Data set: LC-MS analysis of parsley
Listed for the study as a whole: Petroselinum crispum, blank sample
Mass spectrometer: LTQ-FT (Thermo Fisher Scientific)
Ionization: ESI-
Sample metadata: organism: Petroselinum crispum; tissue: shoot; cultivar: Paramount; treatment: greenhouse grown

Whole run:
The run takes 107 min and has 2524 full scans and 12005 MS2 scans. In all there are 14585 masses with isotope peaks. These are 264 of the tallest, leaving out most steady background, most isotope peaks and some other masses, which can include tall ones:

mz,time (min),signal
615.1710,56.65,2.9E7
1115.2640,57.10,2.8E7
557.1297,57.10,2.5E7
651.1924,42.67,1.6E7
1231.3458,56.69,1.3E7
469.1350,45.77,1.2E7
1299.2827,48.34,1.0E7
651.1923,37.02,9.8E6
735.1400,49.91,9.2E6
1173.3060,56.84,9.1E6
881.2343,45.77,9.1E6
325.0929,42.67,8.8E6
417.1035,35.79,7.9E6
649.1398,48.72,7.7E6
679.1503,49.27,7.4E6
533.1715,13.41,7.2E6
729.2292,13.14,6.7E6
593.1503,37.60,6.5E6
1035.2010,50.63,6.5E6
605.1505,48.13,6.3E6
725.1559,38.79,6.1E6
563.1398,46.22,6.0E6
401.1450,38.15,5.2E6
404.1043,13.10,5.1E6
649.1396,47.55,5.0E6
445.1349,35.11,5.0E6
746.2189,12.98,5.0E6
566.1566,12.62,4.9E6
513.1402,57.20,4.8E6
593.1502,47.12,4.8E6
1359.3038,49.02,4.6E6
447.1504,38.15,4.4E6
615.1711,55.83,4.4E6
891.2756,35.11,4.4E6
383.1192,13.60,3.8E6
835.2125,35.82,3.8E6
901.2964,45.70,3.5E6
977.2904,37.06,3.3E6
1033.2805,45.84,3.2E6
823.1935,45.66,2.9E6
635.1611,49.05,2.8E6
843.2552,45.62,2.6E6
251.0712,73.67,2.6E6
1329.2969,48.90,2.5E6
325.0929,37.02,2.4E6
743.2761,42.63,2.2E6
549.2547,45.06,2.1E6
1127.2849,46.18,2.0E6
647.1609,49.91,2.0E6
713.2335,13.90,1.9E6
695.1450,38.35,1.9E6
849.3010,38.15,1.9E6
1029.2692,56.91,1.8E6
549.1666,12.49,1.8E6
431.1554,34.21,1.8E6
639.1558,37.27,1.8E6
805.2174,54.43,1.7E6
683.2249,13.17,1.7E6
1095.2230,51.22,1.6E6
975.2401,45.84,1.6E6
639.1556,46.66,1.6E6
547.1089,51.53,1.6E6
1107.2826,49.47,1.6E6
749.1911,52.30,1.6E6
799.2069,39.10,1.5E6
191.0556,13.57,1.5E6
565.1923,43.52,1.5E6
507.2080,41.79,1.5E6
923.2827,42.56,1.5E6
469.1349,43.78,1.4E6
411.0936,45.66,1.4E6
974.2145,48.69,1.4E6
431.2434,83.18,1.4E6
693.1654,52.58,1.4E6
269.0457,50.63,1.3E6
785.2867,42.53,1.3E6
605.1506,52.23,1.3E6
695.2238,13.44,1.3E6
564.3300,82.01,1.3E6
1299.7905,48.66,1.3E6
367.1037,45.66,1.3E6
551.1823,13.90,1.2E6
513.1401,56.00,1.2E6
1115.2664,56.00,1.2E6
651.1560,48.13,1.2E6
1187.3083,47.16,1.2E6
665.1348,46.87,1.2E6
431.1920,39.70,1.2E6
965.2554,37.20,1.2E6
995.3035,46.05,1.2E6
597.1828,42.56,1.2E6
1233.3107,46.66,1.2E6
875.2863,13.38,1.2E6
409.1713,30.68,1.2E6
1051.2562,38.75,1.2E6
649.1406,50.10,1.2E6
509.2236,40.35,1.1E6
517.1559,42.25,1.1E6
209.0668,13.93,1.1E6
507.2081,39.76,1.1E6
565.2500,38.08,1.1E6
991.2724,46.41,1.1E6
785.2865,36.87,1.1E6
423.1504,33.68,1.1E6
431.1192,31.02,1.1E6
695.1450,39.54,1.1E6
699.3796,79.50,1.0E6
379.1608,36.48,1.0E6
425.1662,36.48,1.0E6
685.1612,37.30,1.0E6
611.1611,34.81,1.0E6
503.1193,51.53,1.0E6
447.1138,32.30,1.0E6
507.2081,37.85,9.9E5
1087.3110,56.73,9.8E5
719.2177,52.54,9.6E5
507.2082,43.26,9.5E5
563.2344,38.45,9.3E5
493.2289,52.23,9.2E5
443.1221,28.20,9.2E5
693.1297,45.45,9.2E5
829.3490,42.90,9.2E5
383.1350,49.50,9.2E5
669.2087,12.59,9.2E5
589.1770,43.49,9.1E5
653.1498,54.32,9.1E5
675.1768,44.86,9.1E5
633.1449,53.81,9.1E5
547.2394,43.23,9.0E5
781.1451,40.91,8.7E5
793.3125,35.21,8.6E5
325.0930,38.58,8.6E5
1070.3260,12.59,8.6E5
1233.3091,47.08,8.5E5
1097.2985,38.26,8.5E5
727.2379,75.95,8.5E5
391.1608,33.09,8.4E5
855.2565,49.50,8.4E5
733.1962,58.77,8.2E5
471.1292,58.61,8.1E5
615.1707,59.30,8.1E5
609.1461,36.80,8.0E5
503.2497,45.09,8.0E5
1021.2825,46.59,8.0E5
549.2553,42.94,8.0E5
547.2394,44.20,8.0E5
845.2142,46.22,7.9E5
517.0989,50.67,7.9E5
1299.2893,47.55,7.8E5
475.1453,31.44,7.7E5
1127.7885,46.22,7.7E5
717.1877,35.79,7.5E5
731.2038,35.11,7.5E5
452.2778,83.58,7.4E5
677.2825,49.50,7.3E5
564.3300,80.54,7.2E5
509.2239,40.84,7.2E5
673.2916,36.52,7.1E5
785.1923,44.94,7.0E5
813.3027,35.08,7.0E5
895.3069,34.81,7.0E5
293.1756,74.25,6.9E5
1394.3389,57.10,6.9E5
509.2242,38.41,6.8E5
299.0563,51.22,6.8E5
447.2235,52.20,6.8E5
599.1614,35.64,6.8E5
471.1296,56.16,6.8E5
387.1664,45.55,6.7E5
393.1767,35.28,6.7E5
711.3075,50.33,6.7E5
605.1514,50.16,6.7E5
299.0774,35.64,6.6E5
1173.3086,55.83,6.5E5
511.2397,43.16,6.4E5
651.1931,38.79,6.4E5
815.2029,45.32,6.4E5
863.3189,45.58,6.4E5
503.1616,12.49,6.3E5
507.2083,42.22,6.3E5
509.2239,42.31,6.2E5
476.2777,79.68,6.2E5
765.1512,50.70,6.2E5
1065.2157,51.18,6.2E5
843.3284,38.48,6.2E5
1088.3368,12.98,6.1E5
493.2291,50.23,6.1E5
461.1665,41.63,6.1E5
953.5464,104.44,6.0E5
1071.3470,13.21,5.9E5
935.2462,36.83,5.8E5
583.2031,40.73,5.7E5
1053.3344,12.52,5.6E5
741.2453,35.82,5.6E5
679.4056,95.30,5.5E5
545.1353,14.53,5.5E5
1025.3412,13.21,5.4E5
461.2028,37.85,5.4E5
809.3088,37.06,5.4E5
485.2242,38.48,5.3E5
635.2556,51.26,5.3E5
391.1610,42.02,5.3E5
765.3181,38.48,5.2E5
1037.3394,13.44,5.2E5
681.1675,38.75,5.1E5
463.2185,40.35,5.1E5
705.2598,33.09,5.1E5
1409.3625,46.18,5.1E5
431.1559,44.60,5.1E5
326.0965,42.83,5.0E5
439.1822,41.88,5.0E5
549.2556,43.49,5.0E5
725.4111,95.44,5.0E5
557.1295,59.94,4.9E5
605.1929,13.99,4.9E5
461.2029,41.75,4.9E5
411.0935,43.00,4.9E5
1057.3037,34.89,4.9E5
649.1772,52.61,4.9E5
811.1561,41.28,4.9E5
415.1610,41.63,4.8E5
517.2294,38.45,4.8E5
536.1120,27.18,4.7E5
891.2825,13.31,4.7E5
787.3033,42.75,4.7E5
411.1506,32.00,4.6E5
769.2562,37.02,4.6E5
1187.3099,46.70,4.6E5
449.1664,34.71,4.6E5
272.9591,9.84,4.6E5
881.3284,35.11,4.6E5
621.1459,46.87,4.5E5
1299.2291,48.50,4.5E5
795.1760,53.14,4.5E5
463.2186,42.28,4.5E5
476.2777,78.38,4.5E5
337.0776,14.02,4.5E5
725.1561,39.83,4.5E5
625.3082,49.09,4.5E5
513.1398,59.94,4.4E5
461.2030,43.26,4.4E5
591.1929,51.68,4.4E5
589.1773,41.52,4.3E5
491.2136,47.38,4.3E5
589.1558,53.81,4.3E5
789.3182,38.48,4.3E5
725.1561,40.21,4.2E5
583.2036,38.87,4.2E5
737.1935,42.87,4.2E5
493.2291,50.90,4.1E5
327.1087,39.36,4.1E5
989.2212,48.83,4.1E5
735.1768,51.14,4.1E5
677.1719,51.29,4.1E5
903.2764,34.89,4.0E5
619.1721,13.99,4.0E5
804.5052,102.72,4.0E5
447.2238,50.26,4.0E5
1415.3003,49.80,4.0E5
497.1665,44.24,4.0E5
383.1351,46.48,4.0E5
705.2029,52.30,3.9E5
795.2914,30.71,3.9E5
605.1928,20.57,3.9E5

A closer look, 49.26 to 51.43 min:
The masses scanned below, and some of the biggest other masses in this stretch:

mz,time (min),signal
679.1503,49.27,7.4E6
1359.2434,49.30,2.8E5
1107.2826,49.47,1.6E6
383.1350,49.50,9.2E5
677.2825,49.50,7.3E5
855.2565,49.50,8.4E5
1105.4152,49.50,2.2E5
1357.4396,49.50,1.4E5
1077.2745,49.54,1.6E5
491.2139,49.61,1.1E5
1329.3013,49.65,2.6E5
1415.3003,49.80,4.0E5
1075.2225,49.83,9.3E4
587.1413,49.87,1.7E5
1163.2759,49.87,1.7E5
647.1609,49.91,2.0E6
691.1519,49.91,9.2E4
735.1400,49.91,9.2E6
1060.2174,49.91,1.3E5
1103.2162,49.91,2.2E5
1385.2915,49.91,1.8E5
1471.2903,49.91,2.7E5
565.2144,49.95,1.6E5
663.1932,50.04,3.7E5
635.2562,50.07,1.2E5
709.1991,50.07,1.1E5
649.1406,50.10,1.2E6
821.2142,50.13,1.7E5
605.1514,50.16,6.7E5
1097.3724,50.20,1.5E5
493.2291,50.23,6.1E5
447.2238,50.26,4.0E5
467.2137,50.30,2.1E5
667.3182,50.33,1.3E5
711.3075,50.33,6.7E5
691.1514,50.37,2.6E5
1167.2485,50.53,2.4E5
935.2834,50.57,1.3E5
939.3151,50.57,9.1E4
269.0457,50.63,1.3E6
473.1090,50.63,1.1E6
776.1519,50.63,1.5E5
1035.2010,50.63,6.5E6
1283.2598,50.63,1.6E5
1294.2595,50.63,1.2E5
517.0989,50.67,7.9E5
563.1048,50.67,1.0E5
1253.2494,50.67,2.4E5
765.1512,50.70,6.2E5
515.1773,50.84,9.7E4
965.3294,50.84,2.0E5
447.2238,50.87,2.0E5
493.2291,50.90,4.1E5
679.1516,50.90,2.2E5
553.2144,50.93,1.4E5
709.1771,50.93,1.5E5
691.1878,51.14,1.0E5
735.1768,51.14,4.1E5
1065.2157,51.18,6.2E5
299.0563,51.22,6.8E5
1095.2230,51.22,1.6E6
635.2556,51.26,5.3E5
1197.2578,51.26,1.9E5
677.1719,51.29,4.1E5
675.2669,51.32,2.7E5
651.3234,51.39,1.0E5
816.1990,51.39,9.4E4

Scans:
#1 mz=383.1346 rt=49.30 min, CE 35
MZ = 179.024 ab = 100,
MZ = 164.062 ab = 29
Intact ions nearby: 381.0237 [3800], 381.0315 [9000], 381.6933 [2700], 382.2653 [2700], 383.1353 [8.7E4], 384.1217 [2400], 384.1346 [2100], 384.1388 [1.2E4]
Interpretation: Best ion formula, uncertain: C18H23O9-. This scan alone may not settle the call. Some main peaks are unassigned, so the spectrum may be mixed.

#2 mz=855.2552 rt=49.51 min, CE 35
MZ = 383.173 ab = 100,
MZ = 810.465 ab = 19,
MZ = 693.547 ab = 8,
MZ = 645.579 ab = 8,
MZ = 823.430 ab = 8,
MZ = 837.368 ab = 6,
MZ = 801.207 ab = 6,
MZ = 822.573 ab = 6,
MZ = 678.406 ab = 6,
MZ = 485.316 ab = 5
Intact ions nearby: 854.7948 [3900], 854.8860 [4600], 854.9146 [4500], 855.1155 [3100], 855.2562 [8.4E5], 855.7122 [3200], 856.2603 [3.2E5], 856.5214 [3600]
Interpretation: Best ion formula, uncertain: C38H47O22-.
Assigned peaks:
m/z 801.207 C34H41O22- (C4H6 lost)
m/z 383.173 C19H27O8-

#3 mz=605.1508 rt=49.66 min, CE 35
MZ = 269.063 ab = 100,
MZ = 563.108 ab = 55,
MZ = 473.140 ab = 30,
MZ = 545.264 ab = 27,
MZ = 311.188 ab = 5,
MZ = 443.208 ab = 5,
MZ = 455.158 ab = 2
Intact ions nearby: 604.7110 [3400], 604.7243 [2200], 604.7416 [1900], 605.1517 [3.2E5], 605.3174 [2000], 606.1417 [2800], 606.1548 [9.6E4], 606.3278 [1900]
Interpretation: Composition C28H29O15-; not identified further. This scan alone may not settle the call.

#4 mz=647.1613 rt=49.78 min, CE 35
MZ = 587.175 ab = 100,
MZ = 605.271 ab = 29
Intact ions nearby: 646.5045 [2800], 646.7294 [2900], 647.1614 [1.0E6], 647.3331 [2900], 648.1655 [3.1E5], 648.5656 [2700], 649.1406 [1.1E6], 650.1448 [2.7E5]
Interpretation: Composition C30H31O16-; not identified further. This scan alone may not settle the call.

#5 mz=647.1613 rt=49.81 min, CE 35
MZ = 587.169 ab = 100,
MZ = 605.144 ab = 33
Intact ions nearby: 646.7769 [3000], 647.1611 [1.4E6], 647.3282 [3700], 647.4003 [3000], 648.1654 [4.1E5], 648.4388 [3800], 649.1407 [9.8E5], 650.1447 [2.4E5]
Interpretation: Composition C30H31O16-; not identified further. This scan alone may not settle the call. Some main peaks are unassigned, so the spectrum may be mixed.

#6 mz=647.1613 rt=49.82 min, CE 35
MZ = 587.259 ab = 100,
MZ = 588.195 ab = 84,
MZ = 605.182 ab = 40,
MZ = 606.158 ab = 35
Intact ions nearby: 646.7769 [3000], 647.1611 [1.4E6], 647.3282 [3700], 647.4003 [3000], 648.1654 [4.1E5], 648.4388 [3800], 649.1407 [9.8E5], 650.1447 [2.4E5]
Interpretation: Composition C30H31O16-; not identified further. This scan alone may not settle the call. Some main peaks are unassigned, so the spectrum may be mixed.

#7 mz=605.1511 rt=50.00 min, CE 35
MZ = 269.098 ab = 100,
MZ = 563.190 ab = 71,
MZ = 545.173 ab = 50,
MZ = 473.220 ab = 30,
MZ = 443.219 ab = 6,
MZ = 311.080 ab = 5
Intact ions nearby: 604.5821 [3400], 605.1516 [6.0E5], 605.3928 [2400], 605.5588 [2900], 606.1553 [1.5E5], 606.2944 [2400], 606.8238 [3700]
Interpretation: Best ion formula, uncertain: C28H29O15-. This scan alone may not settle the call. Some main peaks are unassigned, so the spectrum may be mixed.

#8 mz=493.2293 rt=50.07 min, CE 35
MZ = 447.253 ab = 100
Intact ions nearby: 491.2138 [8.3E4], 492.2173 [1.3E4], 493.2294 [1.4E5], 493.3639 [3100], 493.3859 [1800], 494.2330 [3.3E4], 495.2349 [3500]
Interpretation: Best ion formula, uncertain: C22H37O12-. This scan alone may not settle the call. Some main peaks are unassigned, so the spectrum may be mixed.

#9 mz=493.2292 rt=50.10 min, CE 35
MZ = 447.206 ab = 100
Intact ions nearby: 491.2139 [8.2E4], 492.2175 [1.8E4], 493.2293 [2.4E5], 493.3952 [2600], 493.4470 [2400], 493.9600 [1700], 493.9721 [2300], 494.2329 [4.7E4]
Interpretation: Best ion formula, uncertain: C22H37O12-. This scan alone may not settle the call. Some main peaks are unassigned, so the spectrum may be mixed.

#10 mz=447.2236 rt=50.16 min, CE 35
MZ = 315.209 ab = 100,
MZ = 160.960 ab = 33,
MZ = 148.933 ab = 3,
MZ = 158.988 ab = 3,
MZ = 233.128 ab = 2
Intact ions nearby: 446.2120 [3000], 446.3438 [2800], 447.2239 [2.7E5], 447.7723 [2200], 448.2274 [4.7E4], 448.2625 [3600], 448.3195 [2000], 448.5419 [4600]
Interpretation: Best ion formula, uncertain: C21H35O10-. Another ion of the same compound would help confirm this. Some main peaks are unassigned, so the spectrum may be mixed.

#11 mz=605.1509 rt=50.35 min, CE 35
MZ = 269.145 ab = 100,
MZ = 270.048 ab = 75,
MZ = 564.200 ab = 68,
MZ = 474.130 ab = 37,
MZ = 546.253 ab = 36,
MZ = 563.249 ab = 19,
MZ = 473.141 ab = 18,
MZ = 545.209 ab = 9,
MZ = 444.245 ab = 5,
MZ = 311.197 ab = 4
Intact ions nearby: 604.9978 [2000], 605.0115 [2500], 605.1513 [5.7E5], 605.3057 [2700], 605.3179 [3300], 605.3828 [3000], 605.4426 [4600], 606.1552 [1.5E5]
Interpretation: Best ion formula, uncertain: C28H29O15-. Some main peaks are unassigned, so the spectrum may be mixed.

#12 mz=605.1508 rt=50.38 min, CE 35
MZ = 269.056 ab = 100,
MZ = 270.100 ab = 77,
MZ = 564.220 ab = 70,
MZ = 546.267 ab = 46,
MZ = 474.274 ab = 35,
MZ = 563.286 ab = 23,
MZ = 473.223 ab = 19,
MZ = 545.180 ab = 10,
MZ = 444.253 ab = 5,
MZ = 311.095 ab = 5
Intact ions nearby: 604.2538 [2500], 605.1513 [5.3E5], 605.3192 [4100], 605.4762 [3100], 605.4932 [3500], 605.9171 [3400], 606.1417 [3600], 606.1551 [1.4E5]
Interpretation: Composition C28H29O15-; not identified further. This scan alone may not settle the call. Some main peaks are unassigned, so the spectrum may be mixed.

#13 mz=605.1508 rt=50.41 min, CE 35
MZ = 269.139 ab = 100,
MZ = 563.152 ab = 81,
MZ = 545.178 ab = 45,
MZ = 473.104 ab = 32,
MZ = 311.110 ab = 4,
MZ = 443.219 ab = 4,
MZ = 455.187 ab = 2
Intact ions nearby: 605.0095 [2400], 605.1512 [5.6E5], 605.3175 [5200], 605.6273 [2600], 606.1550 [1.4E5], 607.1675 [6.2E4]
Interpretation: Composition C28H29O15-; not identified further. This scan alone may not settle the call. Some main peaks are unassigned, so the spectrum may be mixed.

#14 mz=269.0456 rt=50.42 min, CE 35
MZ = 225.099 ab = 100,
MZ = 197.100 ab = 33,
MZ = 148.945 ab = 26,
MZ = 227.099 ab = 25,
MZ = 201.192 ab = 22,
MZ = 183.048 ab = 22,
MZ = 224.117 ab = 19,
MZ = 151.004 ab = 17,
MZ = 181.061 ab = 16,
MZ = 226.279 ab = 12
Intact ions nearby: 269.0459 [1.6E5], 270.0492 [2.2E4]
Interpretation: Best ion formula, uncertain: C15H9O5-. Some main peaks are unassigned, so the spectrum may be mixed.

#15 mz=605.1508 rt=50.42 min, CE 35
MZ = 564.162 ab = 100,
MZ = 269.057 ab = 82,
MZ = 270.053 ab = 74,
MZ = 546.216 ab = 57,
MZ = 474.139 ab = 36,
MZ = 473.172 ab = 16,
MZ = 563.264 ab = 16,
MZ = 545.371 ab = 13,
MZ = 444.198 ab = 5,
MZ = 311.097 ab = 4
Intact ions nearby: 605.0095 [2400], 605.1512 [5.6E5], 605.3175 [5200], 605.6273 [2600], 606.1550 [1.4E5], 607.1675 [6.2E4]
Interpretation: Best ion formula, uncertain: C28H29O15-. This scan alone may not settle the call. Some main peaks are unassigned, so the spectrum may be mixed.

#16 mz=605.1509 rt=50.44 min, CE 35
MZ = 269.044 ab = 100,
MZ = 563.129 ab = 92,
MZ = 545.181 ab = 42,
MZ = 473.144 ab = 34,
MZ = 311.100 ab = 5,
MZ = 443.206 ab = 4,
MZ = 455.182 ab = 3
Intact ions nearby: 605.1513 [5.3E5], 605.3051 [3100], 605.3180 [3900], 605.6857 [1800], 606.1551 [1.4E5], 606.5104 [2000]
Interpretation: Composition C28H29O15-; not identified further. This scan alone may not settle the call. Some main peaks are unassigned, so the spectrum may be mixed.

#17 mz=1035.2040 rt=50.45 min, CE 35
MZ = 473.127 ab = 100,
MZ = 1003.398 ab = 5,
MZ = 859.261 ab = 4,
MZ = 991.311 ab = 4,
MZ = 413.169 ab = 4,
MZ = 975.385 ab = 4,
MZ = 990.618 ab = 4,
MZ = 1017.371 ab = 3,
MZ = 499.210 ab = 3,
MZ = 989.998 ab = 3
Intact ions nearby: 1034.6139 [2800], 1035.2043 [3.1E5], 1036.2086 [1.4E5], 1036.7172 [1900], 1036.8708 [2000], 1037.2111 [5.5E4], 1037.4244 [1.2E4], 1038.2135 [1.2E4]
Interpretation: Best ion formula, uncertain: C48H43O26-. This scan alone may not settle the call.

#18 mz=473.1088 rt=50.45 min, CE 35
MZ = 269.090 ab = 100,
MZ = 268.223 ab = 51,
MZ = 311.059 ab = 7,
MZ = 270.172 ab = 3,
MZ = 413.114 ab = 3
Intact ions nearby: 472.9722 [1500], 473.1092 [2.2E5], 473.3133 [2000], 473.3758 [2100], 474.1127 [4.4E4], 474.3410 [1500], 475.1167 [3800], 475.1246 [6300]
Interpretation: Best ion formula, uncertain: C23H21O11-. May be an in-source fragment.

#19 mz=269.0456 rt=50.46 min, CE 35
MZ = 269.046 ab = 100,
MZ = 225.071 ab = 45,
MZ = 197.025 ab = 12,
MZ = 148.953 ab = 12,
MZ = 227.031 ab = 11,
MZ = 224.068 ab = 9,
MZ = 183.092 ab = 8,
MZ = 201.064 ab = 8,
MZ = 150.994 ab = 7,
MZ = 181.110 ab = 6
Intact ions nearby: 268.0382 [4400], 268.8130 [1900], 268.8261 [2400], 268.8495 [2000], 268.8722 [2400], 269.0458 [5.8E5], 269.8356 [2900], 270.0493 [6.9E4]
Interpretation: Composition C15H9O5-; not identified further. This scan alone may not settle the call.

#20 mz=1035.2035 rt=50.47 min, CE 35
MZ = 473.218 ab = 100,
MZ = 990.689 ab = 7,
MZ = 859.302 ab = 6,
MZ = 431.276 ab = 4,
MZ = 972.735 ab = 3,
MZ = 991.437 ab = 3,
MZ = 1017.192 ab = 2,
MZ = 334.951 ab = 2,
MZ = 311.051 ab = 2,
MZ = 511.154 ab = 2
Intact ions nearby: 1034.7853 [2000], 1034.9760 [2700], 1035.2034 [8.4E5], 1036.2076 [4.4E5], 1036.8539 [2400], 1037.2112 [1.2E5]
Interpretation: Best ion formula, uncertain: C48H43O26-.

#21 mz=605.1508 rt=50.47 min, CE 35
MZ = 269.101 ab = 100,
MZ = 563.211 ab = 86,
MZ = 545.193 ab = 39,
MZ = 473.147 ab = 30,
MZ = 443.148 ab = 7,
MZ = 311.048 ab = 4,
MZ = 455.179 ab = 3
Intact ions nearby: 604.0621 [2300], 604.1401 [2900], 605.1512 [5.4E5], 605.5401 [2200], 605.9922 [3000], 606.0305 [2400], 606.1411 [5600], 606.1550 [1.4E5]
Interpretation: Composition C28H29O15-; not identified further. This scan alone may not settle the call.

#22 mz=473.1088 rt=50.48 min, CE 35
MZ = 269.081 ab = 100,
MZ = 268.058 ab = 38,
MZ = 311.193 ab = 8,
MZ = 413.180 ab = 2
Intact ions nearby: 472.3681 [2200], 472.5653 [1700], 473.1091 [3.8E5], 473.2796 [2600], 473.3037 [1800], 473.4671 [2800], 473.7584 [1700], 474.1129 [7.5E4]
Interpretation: Best ion formula, uncertain: C23H21O11-. May be an in-source fragment.
Assigned peaks:
m/z 269.081 C16H13O4-
m/z 268.058 C12H12O7-•

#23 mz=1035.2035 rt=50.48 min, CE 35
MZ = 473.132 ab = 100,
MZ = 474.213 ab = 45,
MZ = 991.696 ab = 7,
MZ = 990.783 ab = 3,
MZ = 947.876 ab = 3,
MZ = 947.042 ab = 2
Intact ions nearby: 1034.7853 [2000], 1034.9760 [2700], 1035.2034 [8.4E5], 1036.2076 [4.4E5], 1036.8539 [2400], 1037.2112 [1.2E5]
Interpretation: Best ion formula, uncertain: C48H43O26-.

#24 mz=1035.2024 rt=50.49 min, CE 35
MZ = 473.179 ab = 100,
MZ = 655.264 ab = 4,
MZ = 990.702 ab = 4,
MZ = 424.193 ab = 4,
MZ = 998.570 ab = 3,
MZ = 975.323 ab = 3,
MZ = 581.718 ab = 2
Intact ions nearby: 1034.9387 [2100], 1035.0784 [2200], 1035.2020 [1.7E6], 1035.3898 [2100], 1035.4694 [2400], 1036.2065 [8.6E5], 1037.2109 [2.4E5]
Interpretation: Best ion formula, uncertain: C48H43O26-. This scan alone may not settle the call.

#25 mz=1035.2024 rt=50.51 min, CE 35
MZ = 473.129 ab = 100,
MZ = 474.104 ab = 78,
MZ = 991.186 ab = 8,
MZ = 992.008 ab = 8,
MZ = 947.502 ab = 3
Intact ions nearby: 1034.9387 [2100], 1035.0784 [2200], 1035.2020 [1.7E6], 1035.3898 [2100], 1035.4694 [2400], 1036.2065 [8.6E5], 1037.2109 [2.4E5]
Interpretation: Best ion formula, uncertain: C48H43O26-. This scan alone may not settle the call.
Assigned peaks:
m/z 473.129 C20H25O13-

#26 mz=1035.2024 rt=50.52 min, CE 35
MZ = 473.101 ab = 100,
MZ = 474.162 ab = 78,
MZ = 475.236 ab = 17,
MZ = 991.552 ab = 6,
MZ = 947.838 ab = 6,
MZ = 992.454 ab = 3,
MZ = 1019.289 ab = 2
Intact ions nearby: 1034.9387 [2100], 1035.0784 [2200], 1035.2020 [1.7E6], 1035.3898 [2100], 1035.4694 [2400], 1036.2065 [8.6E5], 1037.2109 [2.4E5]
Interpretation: Best ion formula, uncertain: C48H43O26-.
Assigned peaks:
m/z 474.162 C35H22O2-•
m/z 473.101 C12H25O19-

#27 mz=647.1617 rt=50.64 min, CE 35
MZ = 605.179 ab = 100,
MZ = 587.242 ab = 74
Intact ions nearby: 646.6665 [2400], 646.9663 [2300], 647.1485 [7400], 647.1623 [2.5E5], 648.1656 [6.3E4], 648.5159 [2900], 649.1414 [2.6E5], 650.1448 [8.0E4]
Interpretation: Best ion formula, uncertain: C30H31O16-. This scan alone may not settle the call. Some main peaks are unassigned, so the spectrum may be mixed.

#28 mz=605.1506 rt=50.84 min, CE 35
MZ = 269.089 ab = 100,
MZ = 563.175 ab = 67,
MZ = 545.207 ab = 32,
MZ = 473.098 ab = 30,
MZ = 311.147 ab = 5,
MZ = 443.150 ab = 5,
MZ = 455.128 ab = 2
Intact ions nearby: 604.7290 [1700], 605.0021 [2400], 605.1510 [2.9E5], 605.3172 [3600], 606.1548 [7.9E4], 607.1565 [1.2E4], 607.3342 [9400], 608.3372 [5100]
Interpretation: Best ion formula, uncertain: C28H29O15-. This scan alone may not settle the call.

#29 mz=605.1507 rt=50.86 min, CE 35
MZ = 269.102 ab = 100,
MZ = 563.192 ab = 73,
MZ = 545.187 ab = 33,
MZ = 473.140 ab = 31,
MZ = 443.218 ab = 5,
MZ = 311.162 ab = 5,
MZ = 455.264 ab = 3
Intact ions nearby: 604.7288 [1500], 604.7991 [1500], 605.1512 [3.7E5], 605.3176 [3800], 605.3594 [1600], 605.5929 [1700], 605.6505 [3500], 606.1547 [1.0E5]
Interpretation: Best ion formula, uncertain: C28H29O15-. This scan alone may not settle the call. Some main peaks are unassigned, so the spectrum may be mixed.

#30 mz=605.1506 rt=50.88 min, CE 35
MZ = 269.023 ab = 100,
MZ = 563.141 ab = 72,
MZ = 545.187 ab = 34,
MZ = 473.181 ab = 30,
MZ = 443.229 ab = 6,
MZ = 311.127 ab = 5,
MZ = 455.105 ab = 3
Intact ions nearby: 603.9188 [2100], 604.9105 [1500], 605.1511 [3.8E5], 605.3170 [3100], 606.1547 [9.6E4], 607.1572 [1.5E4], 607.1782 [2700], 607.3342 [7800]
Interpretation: Best ion formula, uncertain: C28H29O15-. This scan alone may not settle the call.

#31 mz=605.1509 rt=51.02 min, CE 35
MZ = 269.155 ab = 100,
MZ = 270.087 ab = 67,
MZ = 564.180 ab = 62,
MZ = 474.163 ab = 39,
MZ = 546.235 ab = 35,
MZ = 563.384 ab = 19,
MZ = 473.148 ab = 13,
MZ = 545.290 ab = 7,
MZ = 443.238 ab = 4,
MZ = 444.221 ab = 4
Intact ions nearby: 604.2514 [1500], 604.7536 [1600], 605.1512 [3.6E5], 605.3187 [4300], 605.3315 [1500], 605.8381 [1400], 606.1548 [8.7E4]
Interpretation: Best ion formula, uncertain: C28H29O15-. This scan alone may not settle the call. Some main peaks are unassigned, so the spectrum may be mixed.

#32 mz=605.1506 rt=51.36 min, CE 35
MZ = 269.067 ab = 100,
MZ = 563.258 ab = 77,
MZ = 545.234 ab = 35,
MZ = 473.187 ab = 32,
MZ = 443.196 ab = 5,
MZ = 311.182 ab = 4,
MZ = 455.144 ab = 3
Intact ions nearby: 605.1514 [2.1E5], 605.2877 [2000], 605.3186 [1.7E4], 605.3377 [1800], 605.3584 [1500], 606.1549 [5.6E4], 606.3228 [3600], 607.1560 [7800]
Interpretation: Best ion formula, uncertain: C28H29O15-. This scan alone may not settle the call. Some main peaks are unassigned, so the spectrum may be mixed.

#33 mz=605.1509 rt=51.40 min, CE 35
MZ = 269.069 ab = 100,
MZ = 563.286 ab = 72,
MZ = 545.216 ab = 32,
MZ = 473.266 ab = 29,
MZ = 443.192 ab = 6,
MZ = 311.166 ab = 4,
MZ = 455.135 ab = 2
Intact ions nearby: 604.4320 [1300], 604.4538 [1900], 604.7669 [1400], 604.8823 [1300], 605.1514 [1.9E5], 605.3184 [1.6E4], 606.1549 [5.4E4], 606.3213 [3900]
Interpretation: Best ion formula, uncertain: C28H29O15-. This scan alone may not settle the call. Some main peaks are unassigned, so the spectrum may be mixed.

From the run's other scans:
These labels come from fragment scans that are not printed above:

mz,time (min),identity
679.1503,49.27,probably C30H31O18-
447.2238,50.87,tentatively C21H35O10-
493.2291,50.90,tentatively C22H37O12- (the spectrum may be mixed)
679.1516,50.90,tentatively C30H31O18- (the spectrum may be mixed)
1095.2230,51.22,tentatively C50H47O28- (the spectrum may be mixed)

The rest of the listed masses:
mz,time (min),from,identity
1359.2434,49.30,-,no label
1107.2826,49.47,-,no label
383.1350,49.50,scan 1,tentatively C18H23O9- (the spectrum may be mixed)
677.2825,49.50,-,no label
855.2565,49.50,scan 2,tentatively C38H47O22-
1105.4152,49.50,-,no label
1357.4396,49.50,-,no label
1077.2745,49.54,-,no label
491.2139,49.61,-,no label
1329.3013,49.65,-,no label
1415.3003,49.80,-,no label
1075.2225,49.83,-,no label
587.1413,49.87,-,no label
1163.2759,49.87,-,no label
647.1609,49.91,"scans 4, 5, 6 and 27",probably C30H31O16-
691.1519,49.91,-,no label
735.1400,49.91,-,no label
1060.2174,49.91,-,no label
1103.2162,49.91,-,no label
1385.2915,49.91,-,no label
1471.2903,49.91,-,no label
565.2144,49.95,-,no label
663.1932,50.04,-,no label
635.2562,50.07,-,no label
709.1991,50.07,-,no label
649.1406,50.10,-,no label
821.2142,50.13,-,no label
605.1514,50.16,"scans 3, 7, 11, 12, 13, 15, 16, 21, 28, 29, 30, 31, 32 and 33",probably C28H29O15-
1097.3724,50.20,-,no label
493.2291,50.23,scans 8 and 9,tentatively C22H37O12- (the spectrum may be mixed)
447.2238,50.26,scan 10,tentatively C21H35O10- (the spectrum may be mixed)
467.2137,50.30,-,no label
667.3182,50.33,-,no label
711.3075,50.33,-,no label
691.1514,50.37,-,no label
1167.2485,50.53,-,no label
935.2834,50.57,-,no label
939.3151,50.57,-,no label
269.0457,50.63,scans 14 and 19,tentatively C15H9O5- (the spectrum may be mixed)
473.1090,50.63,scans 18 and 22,tentatively C23H21O11-
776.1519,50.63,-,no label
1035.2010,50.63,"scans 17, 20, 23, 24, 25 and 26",tentatively C48H43O26-
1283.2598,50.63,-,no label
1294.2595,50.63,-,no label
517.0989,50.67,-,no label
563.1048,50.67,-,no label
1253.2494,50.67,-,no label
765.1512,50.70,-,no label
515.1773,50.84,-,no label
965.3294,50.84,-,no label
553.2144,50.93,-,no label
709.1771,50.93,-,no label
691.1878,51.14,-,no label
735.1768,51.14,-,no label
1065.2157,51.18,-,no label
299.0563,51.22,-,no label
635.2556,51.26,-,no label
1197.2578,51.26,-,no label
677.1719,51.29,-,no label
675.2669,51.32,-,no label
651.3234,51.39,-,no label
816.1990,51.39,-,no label